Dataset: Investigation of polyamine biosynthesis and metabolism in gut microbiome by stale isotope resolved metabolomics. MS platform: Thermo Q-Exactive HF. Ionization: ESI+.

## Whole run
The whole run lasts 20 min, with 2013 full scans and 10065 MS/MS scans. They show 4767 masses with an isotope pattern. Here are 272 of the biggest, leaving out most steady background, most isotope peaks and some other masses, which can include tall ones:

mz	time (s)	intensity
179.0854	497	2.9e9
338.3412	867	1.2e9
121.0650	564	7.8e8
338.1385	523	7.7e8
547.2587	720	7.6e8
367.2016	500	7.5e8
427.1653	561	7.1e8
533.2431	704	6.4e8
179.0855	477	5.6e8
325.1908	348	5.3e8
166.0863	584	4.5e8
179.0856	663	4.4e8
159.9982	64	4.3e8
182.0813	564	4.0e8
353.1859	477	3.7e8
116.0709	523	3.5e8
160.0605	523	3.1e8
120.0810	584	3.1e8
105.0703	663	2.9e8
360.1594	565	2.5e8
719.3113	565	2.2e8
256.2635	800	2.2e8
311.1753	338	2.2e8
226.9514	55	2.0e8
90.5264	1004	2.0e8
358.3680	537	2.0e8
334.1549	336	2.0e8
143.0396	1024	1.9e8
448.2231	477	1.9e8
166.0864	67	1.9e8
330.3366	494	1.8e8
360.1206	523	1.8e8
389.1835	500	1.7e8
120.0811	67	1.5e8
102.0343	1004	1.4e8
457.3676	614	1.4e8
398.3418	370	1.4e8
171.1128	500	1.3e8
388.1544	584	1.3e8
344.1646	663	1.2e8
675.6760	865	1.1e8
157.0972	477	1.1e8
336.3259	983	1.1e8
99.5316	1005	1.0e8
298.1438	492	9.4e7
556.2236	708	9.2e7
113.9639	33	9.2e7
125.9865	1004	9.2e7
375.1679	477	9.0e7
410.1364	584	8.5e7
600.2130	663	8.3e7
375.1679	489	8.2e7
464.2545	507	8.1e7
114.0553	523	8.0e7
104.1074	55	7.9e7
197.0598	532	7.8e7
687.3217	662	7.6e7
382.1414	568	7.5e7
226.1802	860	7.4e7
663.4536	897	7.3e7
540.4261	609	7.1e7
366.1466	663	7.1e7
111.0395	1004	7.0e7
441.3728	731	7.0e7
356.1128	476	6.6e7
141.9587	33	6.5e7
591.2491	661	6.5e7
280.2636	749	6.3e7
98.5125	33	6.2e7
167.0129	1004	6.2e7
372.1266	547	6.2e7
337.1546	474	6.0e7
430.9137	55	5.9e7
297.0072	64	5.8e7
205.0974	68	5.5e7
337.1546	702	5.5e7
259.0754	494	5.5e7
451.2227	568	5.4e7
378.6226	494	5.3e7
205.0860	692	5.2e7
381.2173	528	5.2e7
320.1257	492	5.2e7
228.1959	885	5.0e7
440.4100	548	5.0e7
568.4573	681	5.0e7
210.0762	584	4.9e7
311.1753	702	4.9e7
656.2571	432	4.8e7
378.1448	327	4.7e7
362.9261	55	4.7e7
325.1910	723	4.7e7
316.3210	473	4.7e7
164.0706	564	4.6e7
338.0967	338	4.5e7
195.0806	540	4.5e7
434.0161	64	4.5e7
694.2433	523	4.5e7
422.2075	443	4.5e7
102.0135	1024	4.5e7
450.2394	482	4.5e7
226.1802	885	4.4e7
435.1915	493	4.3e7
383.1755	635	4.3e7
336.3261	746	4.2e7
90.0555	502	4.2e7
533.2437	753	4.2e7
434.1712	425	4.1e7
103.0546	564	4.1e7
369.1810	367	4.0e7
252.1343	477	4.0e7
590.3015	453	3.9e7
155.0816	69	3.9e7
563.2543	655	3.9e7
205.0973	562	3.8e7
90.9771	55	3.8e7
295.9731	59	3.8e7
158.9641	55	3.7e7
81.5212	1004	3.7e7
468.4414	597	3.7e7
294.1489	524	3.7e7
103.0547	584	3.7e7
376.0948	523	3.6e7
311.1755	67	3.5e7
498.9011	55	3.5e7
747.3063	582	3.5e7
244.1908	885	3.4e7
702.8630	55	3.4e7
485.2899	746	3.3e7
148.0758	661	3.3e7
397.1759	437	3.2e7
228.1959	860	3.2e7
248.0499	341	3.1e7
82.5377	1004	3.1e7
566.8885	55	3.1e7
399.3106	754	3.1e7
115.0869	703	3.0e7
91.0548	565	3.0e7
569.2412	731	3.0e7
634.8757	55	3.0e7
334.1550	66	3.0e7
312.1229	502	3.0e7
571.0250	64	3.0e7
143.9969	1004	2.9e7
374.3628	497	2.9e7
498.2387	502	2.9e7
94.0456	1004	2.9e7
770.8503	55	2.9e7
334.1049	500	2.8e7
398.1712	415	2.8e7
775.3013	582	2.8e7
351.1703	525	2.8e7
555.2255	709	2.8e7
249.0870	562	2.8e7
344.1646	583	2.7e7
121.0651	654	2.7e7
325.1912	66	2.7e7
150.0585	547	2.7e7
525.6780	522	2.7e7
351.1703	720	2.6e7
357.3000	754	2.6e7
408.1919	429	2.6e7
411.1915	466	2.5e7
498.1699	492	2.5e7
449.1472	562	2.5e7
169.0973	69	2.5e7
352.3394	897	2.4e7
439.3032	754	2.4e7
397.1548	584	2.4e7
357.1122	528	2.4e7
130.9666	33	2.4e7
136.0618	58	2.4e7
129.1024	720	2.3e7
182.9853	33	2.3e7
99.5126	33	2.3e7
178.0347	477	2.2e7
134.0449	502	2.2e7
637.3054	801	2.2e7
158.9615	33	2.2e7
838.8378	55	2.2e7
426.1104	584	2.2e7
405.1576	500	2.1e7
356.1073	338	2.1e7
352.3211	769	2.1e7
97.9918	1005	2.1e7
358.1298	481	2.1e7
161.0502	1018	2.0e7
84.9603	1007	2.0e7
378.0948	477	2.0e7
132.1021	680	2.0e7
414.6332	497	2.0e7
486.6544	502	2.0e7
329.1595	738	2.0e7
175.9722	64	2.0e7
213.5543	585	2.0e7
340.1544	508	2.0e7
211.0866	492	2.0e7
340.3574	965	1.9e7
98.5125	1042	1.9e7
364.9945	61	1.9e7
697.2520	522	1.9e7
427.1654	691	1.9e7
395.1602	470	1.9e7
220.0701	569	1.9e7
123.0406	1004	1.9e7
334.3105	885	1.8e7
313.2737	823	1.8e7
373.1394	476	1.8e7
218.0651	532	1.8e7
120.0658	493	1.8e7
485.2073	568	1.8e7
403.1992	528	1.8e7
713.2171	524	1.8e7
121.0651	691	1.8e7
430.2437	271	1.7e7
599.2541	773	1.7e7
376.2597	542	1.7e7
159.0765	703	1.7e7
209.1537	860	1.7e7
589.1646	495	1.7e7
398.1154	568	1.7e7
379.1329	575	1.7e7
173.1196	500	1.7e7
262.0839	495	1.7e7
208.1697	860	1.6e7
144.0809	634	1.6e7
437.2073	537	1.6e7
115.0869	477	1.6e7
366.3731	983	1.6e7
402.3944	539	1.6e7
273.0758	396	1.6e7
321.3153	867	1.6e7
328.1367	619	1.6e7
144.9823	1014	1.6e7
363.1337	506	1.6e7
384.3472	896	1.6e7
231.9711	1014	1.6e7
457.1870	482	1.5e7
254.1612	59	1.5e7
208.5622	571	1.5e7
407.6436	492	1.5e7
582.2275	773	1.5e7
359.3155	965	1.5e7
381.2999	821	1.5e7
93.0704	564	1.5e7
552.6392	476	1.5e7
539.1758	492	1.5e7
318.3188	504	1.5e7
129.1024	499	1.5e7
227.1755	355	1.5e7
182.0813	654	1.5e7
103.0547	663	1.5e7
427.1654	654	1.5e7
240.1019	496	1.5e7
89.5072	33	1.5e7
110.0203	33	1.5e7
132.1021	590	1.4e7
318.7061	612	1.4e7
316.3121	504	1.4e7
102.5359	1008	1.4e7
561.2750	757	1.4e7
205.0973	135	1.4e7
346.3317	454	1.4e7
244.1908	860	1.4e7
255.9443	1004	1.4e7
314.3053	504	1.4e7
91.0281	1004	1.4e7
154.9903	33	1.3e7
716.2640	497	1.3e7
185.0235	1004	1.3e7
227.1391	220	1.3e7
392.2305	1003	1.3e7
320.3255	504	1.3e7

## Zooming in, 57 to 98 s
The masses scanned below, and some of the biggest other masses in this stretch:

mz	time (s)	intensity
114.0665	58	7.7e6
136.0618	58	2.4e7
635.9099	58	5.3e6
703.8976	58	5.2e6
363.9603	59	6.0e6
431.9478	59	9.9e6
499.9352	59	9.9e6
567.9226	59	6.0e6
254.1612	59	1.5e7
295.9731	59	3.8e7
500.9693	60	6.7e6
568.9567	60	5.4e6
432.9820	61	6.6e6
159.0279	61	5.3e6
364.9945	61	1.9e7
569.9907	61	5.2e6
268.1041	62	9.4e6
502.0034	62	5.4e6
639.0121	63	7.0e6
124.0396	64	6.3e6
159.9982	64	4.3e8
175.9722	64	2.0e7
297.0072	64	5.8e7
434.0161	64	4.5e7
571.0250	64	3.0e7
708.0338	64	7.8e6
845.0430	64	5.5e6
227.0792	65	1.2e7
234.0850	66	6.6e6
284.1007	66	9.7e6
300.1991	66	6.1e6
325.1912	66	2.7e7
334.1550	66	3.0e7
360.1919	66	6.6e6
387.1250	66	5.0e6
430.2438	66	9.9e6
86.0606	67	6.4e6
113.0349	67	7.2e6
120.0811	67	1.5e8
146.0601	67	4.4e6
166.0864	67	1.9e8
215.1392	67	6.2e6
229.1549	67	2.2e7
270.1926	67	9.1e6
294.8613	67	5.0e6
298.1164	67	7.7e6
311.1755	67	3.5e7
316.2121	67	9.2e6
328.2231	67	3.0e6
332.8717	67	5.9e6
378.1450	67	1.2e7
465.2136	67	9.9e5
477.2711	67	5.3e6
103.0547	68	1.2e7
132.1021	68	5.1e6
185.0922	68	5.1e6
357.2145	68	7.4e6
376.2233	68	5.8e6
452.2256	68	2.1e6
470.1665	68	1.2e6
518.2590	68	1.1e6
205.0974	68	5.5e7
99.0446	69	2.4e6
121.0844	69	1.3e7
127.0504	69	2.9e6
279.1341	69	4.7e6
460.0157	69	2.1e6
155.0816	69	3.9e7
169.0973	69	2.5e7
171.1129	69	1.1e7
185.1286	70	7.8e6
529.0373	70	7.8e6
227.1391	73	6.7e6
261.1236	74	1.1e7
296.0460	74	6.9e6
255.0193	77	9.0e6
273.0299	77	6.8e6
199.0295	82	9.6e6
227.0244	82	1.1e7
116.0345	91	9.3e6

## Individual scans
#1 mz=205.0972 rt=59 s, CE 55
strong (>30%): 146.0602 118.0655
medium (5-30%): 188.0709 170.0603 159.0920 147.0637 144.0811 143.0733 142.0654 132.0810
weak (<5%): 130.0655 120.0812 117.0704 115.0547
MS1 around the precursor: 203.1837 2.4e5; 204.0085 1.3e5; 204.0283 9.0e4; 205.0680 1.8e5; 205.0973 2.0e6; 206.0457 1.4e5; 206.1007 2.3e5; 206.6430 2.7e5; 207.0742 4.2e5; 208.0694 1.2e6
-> Level 2: Tryptophan | C11H12N2O2 | [M+H]+ | NC(Cc1c[nH]c2ccccc12)C(=O)O. Belongs to Organoheterocyclic compounds > Indoles and derivatives.
Peak assignments:
115.0547 C9H7+ loss of C2H6N2O2
117.0704 C9H9+ loss of C2H4N2O2
118.0655 C8H8N+ (piece *c1c[nH]c2ccccc12)
130.0655 C9H8N+ indolylmethyl (quinolinium)
132.0810 C9H10N+ (piece *Cc1c[nH]c2ccccc12)
142.0654 C10H8N+ loss of CH5NO2
143.0733 C10H9N+•
144.0811 C10H10N+ loss of CH3NO2
146.0602 C9H8NO+ loss of C2H5NO
159.0920 C10H11N2+ tryptophan immonium
170.0603 C11H8NO+ loss of H2O + NH3
188.0709 C11H10NO2+ loss of NH3

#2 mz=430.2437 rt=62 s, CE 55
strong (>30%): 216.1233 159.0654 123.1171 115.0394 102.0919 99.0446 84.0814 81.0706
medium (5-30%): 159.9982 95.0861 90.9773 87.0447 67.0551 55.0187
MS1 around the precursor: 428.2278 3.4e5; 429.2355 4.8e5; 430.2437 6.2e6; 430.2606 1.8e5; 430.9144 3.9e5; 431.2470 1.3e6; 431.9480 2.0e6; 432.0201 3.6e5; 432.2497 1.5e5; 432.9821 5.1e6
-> Tentatively COC(=O)CCC(=O)OCCN1C(C)(C)CC(OC(=O)CCC(=O)OC)CC1(C)C or a related isomer (C21H35NO8, [M+H]+). Confidence 0.52.
Peak assignments:
55.0187 C3H3O+
67.0551 C5H7+
81.0706 C6H9+
84.0814 C5H10N+
87.0447 C4H7O2+
95.0861 C7H11+
99.0446 C5H7O2+
102.0919 C5H12NO+
115.0394 C5H7O3+
123.1171 C9H15+
159.0654 C7H11O4+
216.1233 C10H18NO4+
Chance of each structure for C21H35NO8 [M+H]+:
COC(=O)CCC(=O)OCCN1C(C)(C)CC(OC(=O)CCC(=O)OC)CC1(C)C: 0.44
none of these: 0.56

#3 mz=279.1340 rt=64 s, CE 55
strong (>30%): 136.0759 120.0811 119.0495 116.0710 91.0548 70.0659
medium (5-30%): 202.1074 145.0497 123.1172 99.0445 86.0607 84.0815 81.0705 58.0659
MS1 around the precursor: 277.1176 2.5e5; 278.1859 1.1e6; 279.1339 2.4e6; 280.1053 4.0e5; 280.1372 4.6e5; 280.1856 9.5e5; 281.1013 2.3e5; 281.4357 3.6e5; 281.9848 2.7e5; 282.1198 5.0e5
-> Tentative: tyrosyl-proline (C14H18N2O4, [M+H]+), NC(Cc1ccc(O)cc1)C(=O)N1CCCC1C(=O)O, or a close isomer. Class: Carboxylic acids and derivatives.
Peak assignments:
70.0659 C4H8N+
84.0815 C5H10N+
91.0548 C7H7+
116.0710 C5H10NO2+
119.0495 C8H7O+
120.0811 C8H10N+
136.0759 C8H10NO+

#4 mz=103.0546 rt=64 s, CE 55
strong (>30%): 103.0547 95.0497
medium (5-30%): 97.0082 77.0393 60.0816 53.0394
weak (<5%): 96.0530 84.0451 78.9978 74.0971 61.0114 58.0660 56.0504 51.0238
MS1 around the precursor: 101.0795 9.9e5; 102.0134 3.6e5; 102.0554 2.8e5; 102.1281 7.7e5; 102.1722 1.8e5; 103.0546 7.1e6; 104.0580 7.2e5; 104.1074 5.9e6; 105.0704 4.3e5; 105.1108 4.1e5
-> Ion formula C8H7+; adduct and structure open. Possibly formed in the source.

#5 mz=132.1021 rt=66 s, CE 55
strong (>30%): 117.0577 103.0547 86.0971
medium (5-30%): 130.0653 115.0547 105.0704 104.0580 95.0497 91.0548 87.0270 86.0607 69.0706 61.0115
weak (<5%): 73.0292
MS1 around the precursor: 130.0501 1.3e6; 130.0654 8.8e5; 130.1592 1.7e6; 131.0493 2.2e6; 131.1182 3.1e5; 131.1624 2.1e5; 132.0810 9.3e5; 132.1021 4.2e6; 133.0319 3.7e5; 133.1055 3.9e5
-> Ion formula C6H14NO2+; adduct and structure open. This scan alone may not settle the call. Some main peaks are unassigned, so the spectrum may be mixed.

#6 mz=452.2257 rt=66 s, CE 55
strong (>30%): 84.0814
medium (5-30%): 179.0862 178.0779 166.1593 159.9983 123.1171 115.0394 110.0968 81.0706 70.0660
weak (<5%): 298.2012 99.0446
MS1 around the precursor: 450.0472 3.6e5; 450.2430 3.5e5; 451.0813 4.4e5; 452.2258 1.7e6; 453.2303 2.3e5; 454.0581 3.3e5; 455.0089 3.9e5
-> Appears at about the same time as scan 2, and the two masses fit one molecule, C21H35NO8, as [M+H]+ there and [M+Na]+ here. [M+Na]+ of C21H35NO8; best candidate, uncertain: COC(=O)CCC(=O)OCCN1C(C)(C)CC(OC(=O)CCC(=O)OC)CC1(C)C. This ion alone may not settle the call. Confidence 0.70.
Peak assignments:
70.0660 C4H8N+
81.0706 C6H9+
84.0814 C5H10N+
110.0968 C7H12N+
115.0394 C5H7O3+
123.1171 C9H15+
166.1593 C11H20N+
179.0862 C14H11+

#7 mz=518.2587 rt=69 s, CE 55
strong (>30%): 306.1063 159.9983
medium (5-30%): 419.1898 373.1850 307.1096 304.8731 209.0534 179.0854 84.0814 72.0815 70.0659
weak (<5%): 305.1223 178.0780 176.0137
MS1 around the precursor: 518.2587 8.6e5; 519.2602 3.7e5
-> Low-mass fragments fit 84.0814 C5H10N+, 72.0815 C4H10N+.

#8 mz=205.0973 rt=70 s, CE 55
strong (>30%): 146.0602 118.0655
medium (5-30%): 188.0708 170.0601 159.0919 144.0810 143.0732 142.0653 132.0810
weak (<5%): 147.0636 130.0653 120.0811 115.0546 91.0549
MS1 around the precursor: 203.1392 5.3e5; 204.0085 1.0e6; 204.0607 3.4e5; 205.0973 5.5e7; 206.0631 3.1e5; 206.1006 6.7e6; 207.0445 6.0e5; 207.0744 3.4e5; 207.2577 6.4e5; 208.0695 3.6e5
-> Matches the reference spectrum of Tryptophan. Formula C11H12N2O2, ion [M+H]+, structure [nH]1cc(CC(N)C(=O)O)c2ccccc12. Compound class: Indoles and derivatives.
Peak assignments:
91.0549 C7H7+
115.0546 C9H7+ loss of C2H6N2O2
118.0655 C8H8N+ (piece *c1c[nH]c2ccccc12)
130.0653 C9H8N+ indolylmethyl (quinolinium)
132.0810 C9H10N+ (piece *Cc1c[nH]c2ccccc12)
142.0653 C10H8N+ loss of CH5NO2
144.0810 C10H10N+ loss of CH3NO2
146.0602 C9H8NO+ loss of C2H5NO
159.0919 C10H11N2+ tryptophan immonium
170.0601 C11H8NO+ loss of H2O + NH3
188.0708 C11H10NO2+ loss of NH3

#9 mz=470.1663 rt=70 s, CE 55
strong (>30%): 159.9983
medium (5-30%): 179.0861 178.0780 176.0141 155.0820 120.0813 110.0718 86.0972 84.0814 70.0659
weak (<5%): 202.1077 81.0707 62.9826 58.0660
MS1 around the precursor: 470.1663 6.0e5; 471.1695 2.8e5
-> Low-mass fragments fit 155.0820 C7H11N2O2+, 120.0813 C8H10N+, 110.0718 C5H8N3+, 86.0972 C5H12N+, 84.0814 C5H10N+, 70.0659 C4H8N+. Often a marker: 84.0814 (lysine or pipecolate immonium), 70.0659 (proline immonium); isomers are possible.

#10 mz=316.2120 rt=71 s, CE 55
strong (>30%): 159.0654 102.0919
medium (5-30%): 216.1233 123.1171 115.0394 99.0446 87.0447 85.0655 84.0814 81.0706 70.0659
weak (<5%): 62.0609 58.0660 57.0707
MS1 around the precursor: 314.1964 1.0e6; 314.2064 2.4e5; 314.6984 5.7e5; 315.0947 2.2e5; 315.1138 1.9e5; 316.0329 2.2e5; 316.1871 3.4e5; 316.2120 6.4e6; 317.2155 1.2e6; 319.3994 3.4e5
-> [M+H]+ of C16H29NO5; best candidate, uncertain: COC(=O)CCC(=O)OCCN1C(C)(C)CC(O)CC1(C)C. Confidence 0.54.
Peak assignments:
57.0707 C4H9+
58.0660 C3H8N+
62.0609 C2H8NO+
70.0659 C4H8N+
81.0706 C6H9+
84.0814 C5H10N+
85.0655 C5H9O+
87.0447 C4H7O2+
99.0446 C5H7O2+
102.0919 C5H12NO+
115.0394 C5H7O3+
123.1171 C9H15+
159.0654 C7H11O4+
216.1233 C10H18NO4+
Chance of each structure for C16H29NO5 [M+H]+:
COC(=O)CCC(=O)OCCN1C(C)(C)CC(O)CC1(C)C: 0.54
CC1(C)CC(O)CC(C)(C)N1CCOC(=O)CCCC(=O)O (in silico): 0.04
none of these: 0.42

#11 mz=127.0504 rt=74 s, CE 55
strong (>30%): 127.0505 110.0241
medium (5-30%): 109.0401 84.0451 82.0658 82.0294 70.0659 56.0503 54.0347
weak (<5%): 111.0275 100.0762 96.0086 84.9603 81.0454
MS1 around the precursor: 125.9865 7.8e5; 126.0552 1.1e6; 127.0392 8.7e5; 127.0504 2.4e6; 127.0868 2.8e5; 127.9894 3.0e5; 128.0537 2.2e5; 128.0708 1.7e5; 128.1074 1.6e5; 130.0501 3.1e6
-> C5H6N2O2, seen as [M+H]+. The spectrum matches Thymine, Cc1cnc(O)nc1O (MSI level 2). No standard was run, so an isomer is possible. (Organoheterocyclic compounds / Diazines).
Peak assignments:
54.0347 C3H4N+ loss of C2H3NO2
56.0503 C3H6N+ loss of C2HNO2
81.0454 C4H5N2+ loss of CH2O2
82.0294 C4H4NO+ loss of CH3NO
84.0451 C4H6NO+ loss of HNCO
109.0401 C5H5N2O+ loss of H2O
110.0241 C5H4NO2+ loss of NH3
127.0505 C5H7N2O2+ precursor

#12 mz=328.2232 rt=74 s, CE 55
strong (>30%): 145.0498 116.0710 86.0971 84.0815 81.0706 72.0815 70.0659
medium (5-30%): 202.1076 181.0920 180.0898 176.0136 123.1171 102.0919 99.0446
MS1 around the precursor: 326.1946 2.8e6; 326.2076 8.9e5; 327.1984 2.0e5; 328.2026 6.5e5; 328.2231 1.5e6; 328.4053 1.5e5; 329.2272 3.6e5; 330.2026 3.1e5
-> Best ion formula, uncertain: C16H30N3O4+. This scan alone may not settle the call. Confidence 0.74.
Peak assignments:
70.0659 C4H8N+
72.0815 C4H10N+
81.0706 C6H9+
84.0815 C5H10N+
86.0971 C5H12N+
99.0446 C5H7O2+
102.0919 C5H12NO+
116.0710 C5H10NO2+
123.1171 C9H15+
145.0498 C6H9O4+
180.0898 C9H12N2O2+•
202.1076 C9H16NO4+
Chance of each structure for C16H29N3O4 [M+H]+:
Leu-Val-Pro, CC(C)CC(N)C(=O)NC(C(=O)N1CCCC1C(=O)O)C(C)C: 0.09
Val-Ile-Pro, CCC(C)C(NC(=O)C(N)C(C)C)C(=O)N1CCCC1C(=O)O: 0.04
Ile-Val-Pro, CCC(C)C(N)C(=O)NC(C(=O)N1CCCC1C(=O)O)C(C)C: 0.04
none of these: 0.83

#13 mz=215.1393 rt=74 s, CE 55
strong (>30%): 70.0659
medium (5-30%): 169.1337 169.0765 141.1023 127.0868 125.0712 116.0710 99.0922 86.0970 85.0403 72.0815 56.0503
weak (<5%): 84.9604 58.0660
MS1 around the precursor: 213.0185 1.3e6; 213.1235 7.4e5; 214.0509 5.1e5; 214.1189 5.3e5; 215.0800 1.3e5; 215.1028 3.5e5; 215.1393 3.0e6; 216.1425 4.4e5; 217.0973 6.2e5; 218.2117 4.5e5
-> Ion C10H19N2O3+, likely [M+H]+ of C10H18N2O3; structure open. Confidence 0.91. Class: Carboxylic acids and derivatives.
Peak assignments:
56.0503 C3H6N+
70.0659 C4H8N+
72.0815 C4H10N+
85.0403 C3H5N2O+
86.0970 C5H12N+
99.0922 C5H11N2+
116.0710 C5H10NO2+ loss of C5H9NO
125.0712 C6H9N2O+ loss of C4H10O2
127.0868 C6H11N2O+ loss of C4H8O2
141.1023 C7H13N2O+ loss of C3H6O2
169.1337 C9H17N2O+ loss of CH2O2

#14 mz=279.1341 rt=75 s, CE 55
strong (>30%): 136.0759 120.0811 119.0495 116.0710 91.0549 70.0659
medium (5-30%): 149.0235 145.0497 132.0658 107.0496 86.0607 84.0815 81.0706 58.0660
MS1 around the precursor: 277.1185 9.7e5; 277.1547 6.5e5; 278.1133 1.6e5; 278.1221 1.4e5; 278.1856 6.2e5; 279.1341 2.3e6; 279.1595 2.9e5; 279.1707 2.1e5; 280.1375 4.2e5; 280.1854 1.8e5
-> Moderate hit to tyrosyl-proline, NC(Cc1ccc(O)cc1)C(=O)N1CCCC1C(=O)O; C14H18N2O4 as [M+H]+. The formula is firmer than the structure. Compound class: Organic acids and derivatives / Carboxylic acids and derivatives.
Peak assignments:
70.0659 C4H8N+
84.0815 C5H10N+
91.0549 C7H7+
116.0710 C5H10NO2+
119.0495 C8H7O+
120.0811 C8H10N+
136.0759 C8H10NO+
149.0235 C8H5O3+

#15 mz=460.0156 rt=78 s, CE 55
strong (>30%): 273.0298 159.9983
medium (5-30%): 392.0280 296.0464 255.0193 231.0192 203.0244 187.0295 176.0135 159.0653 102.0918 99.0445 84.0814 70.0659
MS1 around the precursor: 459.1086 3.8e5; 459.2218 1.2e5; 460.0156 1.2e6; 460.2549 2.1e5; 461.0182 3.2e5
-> Low-mass fragments fit 102.0918 C5H12NO+, 99.0445 C5H7O2+, 84.0814 C5H10N+.

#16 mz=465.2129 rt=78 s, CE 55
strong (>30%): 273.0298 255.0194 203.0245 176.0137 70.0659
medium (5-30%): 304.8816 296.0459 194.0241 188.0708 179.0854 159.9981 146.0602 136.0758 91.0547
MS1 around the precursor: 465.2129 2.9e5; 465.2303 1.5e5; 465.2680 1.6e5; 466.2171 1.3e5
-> Low-mass fragments fit 146.0602 C9H8NO+, 136.0758 C8H10NO+, 91.0547 C7H7+, 70.0659 C4H8N+. Often a marker: 136.0758 (tyrosine immonium), 70.0659 (proline immonium); isomers are possible. The spectrum may be mixed.

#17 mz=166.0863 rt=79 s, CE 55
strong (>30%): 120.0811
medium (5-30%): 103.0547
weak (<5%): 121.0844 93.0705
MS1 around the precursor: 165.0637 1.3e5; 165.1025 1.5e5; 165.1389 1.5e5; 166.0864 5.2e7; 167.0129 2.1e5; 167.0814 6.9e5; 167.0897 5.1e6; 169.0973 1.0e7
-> Level 2: Phenylalanine | C9H11NO2 | [M+H]+ | c1ccccc1CC(N)C(=O)O. Belongs to Organic acids and derivatives / Carboxylic acids and derivatives.
Peak assignments:
93.0705 C7H9+ loss of C2H3NO2
103.0547 C8H7+ loss of CH5NO2
120.0811 C8H10N+ loss of CH2O2

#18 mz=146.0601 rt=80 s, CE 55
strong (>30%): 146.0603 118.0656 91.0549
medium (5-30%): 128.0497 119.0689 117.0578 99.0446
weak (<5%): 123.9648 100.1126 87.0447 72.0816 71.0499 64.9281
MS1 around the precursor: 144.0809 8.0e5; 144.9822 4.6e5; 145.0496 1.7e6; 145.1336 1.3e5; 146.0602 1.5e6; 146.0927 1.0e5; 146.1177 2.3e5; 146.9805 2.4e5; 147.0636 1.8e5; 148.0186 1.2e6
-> This mass peaks at the same time as that of scan 1, which has this ion among its fragments, so it may be a piece formed before the scan. Without that clue: Ion formula C9H8NO+; adduct and structure open. Possibly formed in the source. Confidence 1.00.
Peak assignments:
91.0549 C7H7+ loss of C2HNO
118.0656 C8H8N+ loss of CO
128.0497 C9H6N+ loss of H2O
146.0603 C9H8NO+ precursor

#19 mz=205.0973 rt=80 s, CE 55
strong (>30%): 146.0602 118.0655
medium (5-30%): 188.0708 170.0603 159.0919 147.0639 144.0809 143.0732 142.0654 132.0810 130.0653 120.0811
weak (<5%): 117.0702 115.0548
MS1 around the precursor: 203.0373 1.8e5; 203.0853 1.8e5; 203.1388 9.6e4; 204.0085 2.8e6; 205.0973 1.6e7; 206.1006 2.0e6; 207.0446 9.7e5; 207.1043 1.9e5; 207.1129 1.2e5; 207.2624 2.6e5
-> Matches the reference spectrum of Tryptophan. Formula C11H12N2O2, ion [M+H]+, structure NC(Cc1c[nH]c2ccccc12)C(=O)O. Regioisomers cannot be ruled out by MS2. Belongs to Organoheterocyclic compounds > Indoles and derivatives.
Peak assignments:
115.0548 C9H7+ loss of C2H6N2O2
117.0702 C9H9+ loss of C2H4N2O2
118.0655 C8H8N+ (piece *c1c[nH]c2ccccc12)
130.0653 C9H8N+ indolylmethyl (quinolinium)
132.0810 C9H10N+ (piece *Cc1c[nH]c2ccccc12)
142.0654 C10H8N+ loss of CH5NO2
143.0732 C10H9N+•
144.0809 C10H10N+ loss of CH3NO2
146.0602 C9H8NO+ loss of C2H5NO
159.0919 C10H11N2+ tryptophan immonium
170.0603 C11H8NO+ loss of H2O + NH3
188.0708 C11H10NO2+ loss of NH3

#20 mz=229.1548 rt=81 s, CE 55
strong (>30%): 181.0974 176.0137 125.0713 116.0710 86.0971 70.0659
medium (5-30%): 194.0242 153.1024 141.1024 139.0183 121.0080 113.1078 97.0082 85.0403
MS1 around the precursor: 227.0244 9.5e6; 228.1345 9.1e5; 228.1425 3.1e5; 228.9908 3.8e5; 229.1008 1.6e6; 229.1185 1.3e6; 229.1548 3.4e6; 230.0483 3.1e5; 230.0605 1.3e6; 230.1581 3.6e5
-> Ion formula C11H21N2O3+; adduct and structure open. Confidence 0.95. Class: Carboxylic acids and derivatives.
Peak assignments:
70.0659 C4H8N+
85.0403 C3H5N2O+
86.0971 C5H12N+
113.1078 C6H13N2+
116.0710 C5H10NO2+
125.0713 C6H9N2O+
141.1024 C7H13N2O+ loss of C4H8O2
153.1024 C8H13N2O+ loss of C3H8O2
181.0974 C9H13N2O2+

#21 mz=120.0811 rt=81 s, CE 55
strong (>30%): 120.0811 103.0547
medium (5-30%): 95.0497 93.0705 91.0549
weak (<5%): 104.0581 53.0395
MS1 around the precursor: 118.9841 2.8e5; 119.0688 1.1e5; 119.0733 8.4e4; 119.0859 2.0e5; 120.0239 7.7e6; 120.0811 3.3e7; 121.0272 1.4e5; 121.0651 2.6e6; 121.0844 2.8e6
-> Elutes with scan 17, which has this ion among its fragments, so it may be a piece formed before the scan. Going by this scan only: Ion formula C8H10N+; adduct and structure open. Possibly formed in the source. Confidence 1.00.
Peak assignments:
91.0549 C7H7+ loss of CH3N
93.0705 C7H9+ loss of HCN
103.0547 C8H7+ loss of NH3
120.0811 C8H10N+ precursor

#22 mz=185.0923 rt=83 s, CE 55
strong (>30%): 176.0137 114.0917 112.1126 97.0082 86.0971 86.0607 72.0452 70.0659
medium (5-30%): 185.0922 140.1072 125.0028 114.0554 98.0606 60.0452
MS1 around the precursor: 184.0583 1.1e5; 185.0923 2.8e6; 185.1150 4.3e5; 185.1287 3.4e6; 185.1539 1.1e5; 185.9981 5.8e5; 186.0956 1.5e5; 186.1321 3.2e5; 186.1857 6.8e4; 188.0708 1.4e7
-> Best ion formula, uncertain: C8H13N2O3+. Confidence 0.77. The spectrum may be mixed.
Peak assignments:
60.0452 C2H6NO+
70.0659 C4H8N+
72.0452 C3H6NO+
86.0607 C4H8NO+ loss of C4H5NO2
86.0971 C5H12N+ loss of C3HNO3
98.0606 C5H8NO+ loss of C3H5NO2
114.0554 C5H8NO2+ loss of C3H5NO
114.0917 C6H12NO+ loss of C2HNO2
185.0922 C8H13N2O3+ precursor

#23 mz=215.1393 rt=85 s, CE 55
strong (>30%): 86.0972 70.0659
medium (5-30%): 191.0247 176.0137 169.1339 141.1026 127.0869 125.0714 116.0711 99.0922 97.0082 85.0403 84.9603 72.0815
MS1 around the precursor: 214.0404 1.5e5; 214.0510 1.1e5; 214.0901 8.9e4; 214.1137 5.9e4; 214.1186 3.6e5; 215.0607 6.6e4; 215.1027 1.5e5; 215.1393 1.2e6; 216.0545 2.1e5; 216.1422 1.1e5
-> Ion C10H19N2O3+, likely [M+H]+ of C10H18N2O3; structure open. Confidence 0.94.
Peak assignments:
70.0659 C4H8N+
72.0815 C4H10N+
85.0403 C3H5N2O+
86.0972 C5H12N+
99.0922 C5H11N2+
116.0711 C5H10NO2+ loss of C5H9NO
125.0714 C6H9N2O+ loss of C4H10O2
127.0869 C6H11N2O+ loss of C4H8O2
141.1026 C7H13N2O+ loss of C3H6O2
169.1339 C9H17N2O+ loss of CH2O2

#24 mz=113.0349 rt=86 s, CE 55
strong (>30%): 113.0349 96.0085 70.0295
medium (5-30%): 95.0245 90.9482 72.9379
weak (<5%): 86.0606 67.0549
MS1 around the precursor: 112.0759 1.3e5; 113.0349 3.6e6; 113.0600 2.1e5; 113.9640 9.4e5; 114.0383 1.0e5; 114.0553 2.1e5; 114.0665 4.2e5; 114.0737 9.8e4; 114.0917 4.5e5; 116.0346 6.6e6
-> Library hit: Uracil; C4H4N2O2; [M+H]+; O=c1cc[nH]c(=O)[nH]1. Compound class: Organoheterocyclic compounds / Diazines.
Peak assignments:
70.0295 C3H4NO+ loss of HNCO
95.0245 C4H3N2O+ loss of H2O
96.0085 C4H2NO2+ loss of NH3
113.0349 C4H5N2O2+ precursor

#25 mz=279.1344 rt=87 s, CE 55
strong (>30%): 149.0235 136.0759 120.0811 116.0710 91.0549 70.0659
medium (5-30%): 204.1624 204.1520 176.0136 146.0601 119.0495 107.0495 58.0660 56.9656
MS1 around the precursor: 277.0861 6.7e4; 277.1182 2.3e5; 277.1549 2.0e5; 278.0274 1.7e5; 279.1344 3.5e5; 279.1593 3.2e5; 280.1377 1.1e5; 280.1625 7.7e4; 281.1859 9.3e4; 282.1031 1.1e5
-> Ion C14H19N2O4+, likely [M+H]+ of C14H18N2O4; structure open. Confidence 0.82.
Peak assignments:
58.0660 C3H8N+
70.0659 C4H8N+
91.0549 C7H7+
107.0495 C7H7O+
116.0710 C5H10NO2+
119.0495 C8H7O+
120.0811 C8H10N+
136.0759 C8H10NO+
146.0601 C9H8NO+
149.0235 C8H5O3+
Chance of each structure for C14H18N2O4 [M+H]+:
tyrosyl-proline, NC(Cc1ccc(O)cc1)C(=O)N1CCCC1C(=O)O: 0.26
none of these: 0.74

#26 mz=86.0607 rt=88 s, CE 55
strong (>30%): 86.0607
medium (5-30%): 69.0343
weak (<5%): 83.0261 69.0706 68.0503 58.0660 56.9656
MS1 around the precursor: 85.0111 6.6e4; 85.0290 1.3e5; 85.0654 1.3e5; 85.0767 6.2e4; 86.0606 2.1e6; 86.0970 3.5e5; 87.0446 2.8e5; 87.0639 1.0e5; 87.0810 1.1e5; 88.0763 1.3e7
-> Precursor loses NH3 to 69.0343, H2O to 68.0503, CO to 58.0660. Low-mass fragments fit 69.0343 C4H5O+.

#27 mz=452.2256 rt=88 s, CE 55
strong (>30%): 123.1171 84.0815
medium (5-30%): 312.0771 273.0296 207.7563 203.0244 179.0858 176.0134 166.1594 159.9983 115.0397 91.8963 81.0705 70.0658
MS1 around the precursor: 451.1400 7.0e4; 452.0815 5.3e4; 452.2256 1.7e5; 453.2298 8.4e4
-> This mass peaks at the same time as that of scan 2, and together they fit one molecule, C21H35NO8, as [M+H]+ there and [M+Na]+ here. [M+Na]+ of C21H35NO8; best candidate, uncertain: COC(=O)CCC(=O)OCCN1C(C)(C)CC(OC(=O)CCC(=O)OC)CC1(C)C. This ion alone may not settle the call. Confidence 0.70.
Peak assignments:
70.0658 C4H8N+
81.0705 C6H9+
84.0815 C5H10N+
115.0397 C5H7O3+
123.1171 C9H15+
166.1594 C11H20N+
179.0858 C14H11+

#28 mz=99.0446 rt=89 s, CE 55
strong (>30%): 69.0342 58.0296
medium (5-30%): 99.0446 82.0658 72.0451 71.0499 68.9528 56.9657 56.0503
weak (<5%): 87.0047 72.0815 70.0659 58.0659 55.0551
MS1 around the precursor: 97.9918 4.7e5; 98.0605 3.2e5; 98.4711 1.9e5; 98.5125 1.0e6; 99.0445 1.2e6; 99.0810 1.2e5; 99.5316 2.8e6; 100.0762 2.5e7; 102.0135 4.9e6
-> Precursor loses CH2O to 69.0342. Low-mass fragments fit 71.0499 C4H7O+, 69.0342 C4H5O+. The spectrum may be mixed.

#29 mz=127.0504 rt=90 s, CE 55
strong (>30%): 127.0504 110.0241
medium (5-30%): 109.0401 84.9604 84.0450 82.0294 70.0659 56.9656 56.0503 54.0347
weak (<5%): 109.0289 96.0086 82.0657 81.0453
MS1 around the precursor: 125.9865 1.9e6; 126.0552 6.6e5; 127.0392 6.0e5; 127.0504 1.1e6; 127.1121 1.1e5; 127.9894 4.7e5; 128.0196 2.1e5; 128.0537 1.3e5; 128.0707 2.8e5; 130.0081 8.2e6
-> [M+H]+ of C5H6N2O2, probably Thymine, Cc1cnc(O)nc1O. Confidence 0.80. Class: Diazines.
Peak assignments:
54.0347 C3H4N+ loss of C2H3NO2
56.0503 C3H6N+ loss of C2HNO2
81.0453 C4H5N2+ loss of CH2O2
82.0294 C4H4NO+ loss of CH3NO
84.0450 C4H6NO+ loss of HNCO
96.0086 C4H2NO2+ loss of CH5N
109.0401 C5H5N2O+ loss of H2O
110.0241 C5H4NO2+ loss of NH3
127.0504 C5H7N2O2+ precursor
Chance of each structure for C5H6N2O2 [M+H]+:
Thymine, Cc1cnc(O)nc1O: 0.80
5-methyl-1,2-dihydropyridazine-3,4-dione, Cc1c[nH][nH]c(=O)c1=O: 0.03
none of these: 0.17

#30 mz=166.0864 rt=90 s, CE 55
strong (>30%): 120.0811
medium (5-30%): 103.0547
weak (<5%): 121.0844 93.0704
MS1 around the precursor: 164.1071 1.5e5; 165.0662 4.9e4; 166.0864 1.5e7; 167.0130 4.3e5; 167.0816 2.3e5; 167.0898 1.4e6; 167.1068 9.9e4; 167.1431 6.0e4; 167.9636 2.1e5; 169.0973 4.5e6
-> C9H11NO2, seen as [M+H]+. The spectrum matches Phenylalanine, NC(Cc1ccccc1)C(=O)O (MSI level 2). Class: Carboxylic acids and derivatives.
Peak assignments:
93.0704 C7H9+ loss of C2H3NO2
103.0547 C8H7+ loss of CH5NO2
120.0811 C8H10N+ loss of CH2O2

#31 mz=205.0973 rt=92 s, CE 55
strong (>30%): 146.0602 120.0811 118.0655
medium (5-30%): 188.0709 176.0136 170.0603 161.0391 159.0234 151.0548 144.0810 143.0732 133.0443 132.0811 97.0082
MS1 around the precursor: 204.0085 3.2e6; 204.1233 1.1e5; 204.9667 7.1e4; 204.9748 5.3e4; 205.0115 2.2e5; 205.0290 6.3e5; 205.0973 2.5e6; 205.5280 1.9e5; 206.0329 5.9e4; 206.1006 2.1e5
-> Ion C11H13N2O2+, likely [M+H]+ of C11H12N2O2; structure open. Confidence 0.94.
Peak assignments:
118.0655 C8H8N+ loss of C3H5NO2
120.0811 C8H10N+ loss of C3H3NO2
132.0811 C9H10N+ loss of C2H3NO2
143.0732 C10H9N+•
144.0810 C10H10N+ loss of CH3NO2
146.0602 C9H8NO+ loss of C2H5NO
170.0603 C11H8NO+ loss of H2O + NH3
188.0709 C11H10NO2+ loss of NH3
Chance of each structure for C11H12N2O2 [M+H]+:
Tryptophan, NC(Cc1c[nH]c2ccccc12)C(=O)O: 0.25
none of these: 0.75

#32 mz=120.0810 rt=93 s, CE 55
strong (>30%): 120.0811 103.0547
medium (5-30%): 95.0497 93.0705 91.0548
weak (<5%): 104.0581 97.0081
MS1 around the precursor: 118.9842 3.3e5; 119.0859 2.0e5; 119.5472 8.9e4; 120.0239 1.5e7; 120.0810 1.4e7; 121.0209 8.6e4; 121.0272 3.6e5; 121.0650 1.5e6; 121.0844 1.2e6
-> This mass peaks at the same time as that of scan 17, which has this ion among its fragments, so it may be a piece broken off in the ion source. From this scan alone: Ion formula C8H10N+; adduct and structure open. Possibly formed in the source. Confidence 1.00.
Peak assignments:
91.0548 C7H7+ loss of CH3N
93.0705 C7H9+ loss of HCN
103.0547 C8H7+ loss of NH3
120.0811 C8H10N+ precursor

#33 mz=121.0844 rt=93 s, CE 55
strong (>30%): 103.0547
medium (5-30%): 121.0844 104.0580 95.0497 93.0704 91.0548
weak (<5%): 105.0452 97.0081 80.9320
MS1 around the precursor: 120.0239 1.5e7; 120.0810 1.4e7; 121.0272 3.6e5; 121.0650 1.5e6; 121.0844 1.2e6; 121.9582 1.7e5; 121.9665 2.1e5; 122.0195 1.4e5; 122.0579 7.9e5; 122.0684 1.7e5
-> Ion formula C8H10N+; adduct and structure open. What was isolated is the M+1 isotope of that ion. Confidence 0.94. The spectrum may be mixed.

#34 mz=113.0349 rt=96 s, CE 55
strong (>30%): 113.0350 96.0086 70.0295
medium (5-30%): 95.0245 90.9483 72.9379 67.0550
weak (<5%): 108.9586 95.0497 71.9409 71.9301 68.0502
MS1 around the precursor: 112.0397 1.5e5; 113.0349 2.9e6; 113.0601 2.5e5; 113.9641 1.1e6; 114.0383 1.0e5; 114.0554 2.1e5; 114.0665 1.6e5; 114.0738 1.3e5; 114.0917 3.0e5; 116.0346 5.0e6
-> Putatively Uracil (C4H4N2O2, [M+H]+): O=c1cc[nH]c(=O)[nH]1. Belongs to Organoheterocyclic compounds / Diazines.
Peak assignments:
70.0295 C3H4NO+ loss of HNCO
95.0245 C4H3N2O+ loss of H2O
96.0086 C4H2NO2+ loss of NH3
113.0350 C4H5N2O2+ precursor

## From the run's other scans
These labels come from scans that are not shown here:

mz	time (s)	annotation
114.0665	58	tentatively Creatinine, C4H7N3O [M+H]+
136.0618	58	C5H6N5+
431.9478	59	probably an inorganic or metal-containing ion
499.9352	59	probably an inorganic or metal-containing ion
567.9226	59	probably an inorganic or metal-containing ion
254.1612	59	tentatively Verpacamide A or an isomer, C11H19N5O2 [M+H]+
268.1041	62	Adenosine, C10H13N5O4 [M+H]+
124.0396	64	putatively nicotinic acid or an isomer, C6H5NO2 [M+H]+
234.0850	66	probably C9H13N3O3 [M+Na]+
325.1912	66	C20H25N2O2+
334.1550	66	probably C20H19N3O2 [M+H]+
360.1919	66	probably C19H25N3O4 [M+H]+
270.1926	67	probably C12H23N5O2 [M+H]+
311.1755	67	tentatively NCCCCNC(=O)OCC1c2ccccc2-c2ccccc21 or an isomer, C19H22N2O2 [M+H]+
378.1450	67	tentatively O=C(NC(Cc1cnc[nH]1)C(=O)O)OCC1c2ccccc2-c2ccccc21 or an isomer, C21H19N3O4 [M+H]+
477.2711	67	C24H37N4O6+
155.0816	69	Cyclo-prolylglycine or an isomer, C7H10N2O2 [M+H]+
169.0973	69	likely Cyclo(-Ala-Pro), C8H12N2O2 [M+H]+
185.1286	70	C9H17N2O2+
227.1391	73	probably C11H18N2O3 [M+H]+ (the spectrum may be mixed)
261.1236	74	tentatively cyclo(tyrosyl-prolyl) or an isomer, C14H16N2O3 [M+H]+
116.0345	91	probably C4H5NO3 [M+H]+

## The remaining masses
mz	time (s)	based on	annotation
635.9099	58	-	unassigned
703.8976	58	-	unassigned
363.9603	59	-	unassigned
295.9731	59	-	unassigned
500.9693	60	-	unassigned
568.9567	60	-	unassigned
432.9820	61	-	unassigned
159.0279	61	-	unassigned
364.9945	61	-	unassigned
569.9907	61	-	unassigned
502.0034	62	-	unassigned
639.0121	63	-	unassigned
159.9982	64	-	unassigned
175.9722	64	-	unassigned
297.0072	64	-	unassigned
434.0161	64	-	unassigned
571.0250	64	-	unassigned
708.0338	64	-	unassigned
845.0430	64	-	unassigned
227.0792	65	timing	probably [M+Na]+ of the molecule that gives 205.0974 (putatively Tryptophan)
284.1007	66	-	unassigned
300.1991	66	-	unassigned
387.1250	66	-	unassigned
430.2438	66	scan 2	tentatively COC(=O)CCC(=O)OCCN1C(C)(C)CC(OC(=O)CCC(=O)OC)CC1(C)C or an isomer, C21H35NO8 [M+H]+, usually a lab contaminant
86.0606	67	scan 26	unassigned
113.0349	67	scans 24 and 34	putatively Uracil, C4H4N2O2 [M+H]+
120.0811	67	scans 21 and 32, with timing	C8H10N+, probably an in-source fragment of the molecule that gives 166.0864 (putatively Phenylalanine)
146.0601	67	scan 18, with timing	C9H8NO+, probably an in-source fragment of the molecule that gives 205.0974 (putatively Tryptophan)
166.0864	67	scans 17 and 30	putatively Phenylalanine, C9H11NO2 [M+H]+
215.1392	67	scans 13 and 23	probably C10H18N2O3 [M+H]+
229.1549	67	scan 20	C11H21N2O3+
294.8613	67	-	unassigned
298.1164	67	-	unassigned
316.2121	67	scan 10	tentatively COC(=O)CCC(=O)OCCN1C(C)(C)CC(O)CC1(C)C, C16H29NO5 [M+H]+, usually a lab contaminant
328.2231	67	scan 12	tentatively C16H30N3O4+
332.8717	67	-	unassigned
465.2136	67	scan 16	unassigned
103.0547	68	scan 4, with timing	C8H7+, probably an in-source fragment of the molecule that gives 166.0864 (putatively Phenylalanine)
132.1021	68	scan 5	probably C6H14NO2+ (the spectrum may be mixed)
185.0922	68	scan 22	tentatively C8H13N2O3+ (the spectrum may be mixed)
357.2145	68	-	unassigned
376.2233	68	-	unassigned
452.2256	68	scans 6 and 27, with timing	probably [M+Na]+ of the molecule that gives 430.2438 (C21H35NO8), usually a lab contaminant
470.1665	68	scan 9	unassigned
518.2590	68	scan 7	unassigned
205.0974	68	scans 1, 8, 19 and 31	putatively Tryptophan, C11H12N2O2 [M+H]+
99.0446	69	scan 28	unassigned
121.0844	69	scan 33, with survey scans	probably an isotope peak of 120.0811
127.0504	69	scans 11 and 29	putatively Thymine, C5H6N2O2 [M+H]+
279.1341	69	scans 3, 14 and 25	tentatively tyrosyl-proline or an isomer, C14H18N2O4 [M+H]+
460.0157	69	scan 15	unassigned
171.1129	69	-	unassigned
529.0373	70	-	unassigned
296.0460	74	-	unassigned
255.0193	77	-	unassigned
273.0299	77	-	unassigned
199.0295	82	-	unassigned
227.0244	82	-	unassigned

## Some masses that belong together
- At 66 s, 2 masses probably come from one molecule, tentatively COC(=O)CCC(=O)OCCN1C(C)(C)CC(OC(=O)CCC(=O)OC)CC1(C)C or an isomer (C21H35NO8), usually a lab contaminant: 430.2438 [M+H]+ and 452.2256 [M+Na]+.
- At 67 s, 3 masses probably come from one molecule, putatively Phenylalanine (C9H11NO2): 166.0864 [M+H]+, 103.0547 fragment and 120.0811 fragment.
- At 68 s, 3 masses probably come from one molecule, putatively Tryptophan (C11H12N2O2): 205.0974 [M+H]+, 227.0792 [M+Na]+ and 146.0601 fragment.